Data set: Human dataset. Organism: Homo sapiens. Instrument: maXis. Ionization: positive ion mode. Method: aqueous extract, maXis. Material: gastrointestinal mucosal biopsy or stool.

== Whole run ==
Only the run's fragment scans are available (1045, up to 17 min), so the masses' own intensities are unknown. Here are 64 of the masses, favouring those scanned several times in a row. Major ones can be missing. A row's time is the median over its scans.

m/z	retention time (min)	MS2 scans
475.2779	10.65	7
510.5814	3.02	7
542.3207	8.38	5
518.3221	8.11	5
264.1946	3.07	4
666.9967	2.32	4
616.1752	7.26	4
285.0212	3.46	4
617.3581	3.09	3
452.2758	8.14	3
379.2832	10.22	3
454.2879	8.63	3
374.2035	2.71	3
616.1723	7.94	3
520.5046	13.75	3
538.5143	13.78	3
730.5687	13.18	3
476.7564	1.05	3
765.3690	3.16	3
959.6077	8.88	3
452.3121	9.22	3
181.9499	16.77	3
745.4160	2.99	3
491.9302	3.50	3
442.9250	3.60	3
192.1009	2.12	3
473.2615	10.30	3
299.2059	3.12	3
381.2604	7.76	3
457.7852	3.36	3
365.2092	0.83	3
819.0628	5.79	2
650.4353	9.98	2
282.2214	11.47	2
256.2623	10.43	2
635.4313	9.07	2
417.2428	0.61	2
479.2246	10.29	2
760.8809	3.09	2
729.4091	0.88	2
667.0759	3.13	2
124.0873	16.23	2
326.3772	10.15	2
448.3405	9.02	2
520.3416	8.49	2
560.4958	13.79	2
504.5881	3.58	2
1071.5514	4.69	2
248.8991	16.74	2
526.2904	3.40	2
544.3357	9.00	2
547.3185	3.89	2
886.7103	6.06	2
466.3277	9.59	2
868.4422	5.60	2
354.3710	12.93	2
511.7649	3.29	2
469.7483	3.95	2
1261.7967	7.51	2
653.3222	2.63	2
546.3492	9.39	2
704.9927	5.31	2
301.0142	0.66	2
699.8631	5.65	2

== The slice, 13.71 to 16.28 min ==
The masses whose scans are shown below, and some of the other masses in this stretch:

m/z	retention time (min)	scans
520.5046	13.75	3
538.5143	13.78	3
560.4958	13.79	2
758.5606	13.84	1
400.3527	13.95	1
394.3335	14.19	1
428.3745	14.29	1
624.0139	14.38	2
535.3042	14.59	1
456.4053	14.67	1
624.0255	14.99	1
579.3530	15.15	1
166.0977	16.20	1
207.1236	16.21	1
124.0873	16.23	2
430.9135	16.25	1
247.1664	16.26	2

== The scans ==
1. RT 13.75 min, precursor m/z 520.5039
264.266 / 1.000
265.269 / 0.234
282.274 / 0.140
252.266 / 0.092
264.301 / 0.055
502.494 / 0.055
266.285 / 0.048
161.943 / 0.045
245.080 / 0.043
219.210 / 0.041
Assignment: Tentatively the lipid Cer 34:1;O2 (C34H67NO3, [M+H-H2O]+).
Fragment ions:
m/z 502.494 C34H64NO+ loss of H2O
m/z 266.285 C18H36N+
m/z 264.266 C18H34N+
m/z 252.266 C17H34N+
m/z 219.210 C16H27+

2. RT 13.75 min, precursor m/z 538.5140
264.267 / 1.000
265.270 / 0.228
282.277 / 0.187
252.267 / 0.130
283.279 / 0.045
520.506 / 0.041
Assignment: Likely the lipid Cer 34:1;O2 (C34H67NO3, [M+H]+). A better scan would help confirm this.
Fragment ions:
m/z 520.506 C34H66NO2+ loss of H2O
m/z 282.277 C18H36NO+
m/z 264.267 C18H34N+
m/z 252.267 C17H34N+

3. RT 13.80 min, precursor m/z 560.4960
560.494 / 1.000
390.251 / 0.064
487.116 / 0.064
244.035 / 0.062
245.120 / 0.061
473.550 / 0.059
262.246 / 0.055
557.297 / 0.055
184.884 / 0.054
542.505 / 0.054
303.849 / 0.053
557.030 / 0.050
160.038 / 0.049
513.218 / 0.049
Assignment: Appears at about the same time as scan 2, and together they fit one molecule, C34H67NO3, as [M+H]+ there and [M+Na]+ here. So this ion is probably C34H67NNaO3+.

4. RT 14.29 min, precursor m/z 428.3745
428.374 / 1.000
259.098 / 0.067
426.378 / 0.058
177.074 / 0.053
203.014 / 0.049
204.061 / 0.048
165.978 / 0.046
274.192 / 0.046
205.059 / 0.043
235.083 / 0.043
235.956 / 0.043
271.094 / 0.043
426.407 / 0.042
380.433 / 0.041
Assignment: Best ion formula, uncertain: C25H50NO4+. A better scan would help confirm this.

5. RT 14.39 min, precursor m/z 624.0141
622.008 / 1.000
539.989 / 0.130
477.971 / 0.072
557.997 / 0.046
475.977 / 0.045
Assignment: Likely inorganic or metal-containing ion.

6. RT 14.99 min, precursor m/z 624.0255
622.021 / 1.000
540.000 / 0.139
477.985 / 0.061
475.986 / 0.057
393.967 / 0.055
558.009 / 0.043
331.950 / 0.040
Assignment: Likely inorganic or metal-containing ion.

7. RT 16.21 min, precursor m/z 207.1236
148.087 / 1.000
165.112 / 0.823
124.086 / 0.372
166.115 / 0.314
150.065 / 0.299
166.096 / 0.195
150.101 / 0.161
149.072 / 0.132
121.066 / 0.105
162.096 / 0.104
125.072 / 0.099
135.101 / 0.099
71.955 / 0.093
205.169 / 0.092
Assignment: Best ion formula, uncertain: C10H15N4O+.
Fragment ions:
m/z 166.096 C8H12N3O+ loss of C2H3N
m/z 165.112 C8H13N4+ loss of C2H2O
m/z 150.101 C8H12N3+ loss of C2H3NO
m/z 150.065 C7H8N3O+ loss of C3H7N
m/z 149.072 C8H9N2O+ loss of C2H6N2
m/z 148.087 C8H10N3+ loss of C2H5NO
m/z 125.072 C6H9N2O+ loss of C4H6N2
m/z 124.086 C6H10N3+ loss of C4H5NO

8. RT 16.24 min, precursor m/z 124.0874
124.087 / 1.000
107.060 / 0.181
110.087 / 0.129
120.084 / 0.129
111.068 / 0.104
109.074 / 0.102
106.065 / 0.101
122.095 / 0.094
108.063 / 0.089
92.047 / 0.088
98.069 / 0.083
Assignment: The ion is C6H10N3+. A better scan would help confirm this.

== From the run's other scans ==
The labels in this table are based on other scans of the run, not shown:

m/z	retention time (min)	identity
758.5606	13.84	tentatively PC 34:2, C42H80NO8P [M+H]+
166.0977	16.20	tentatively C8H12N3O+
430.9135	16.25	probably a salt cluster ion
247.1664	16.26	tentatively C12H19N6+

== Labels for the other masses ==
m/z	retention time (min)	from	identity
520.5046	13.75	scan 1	tentatively Cer 34:1;O2, C34H67NO3 [M+H-H2O]+
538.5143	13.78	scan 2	likely Cer 34:1;O2, C34H67NO3 [M+H]+
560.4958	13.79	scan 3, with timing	probably [M+Na]+ of the molecule that gives 538.5143 (likely Cer 34:1;O2)
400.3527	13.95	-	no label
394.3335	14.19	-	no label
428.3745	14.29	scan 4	tentatively C25H50NO4+
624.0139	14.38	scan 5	probably an inorganic or metal-containing ion
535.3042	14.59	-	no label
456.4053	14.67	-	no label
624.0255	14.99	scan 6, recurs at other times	probably an inorganic or metal-containing ion (perhaps background, or a peak's tail)
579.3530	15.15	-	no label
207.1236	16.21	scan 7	tentatively C10H15N4O+
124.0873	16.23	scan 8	probably C6H10N3+

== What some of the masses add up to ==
- At 13.78 min, 2 masses probably come from one molecule, likely Cer 34:1;O2 (C34H67NO3): 538.5143 [M+H]+ and 560.4958 [M+Na]+.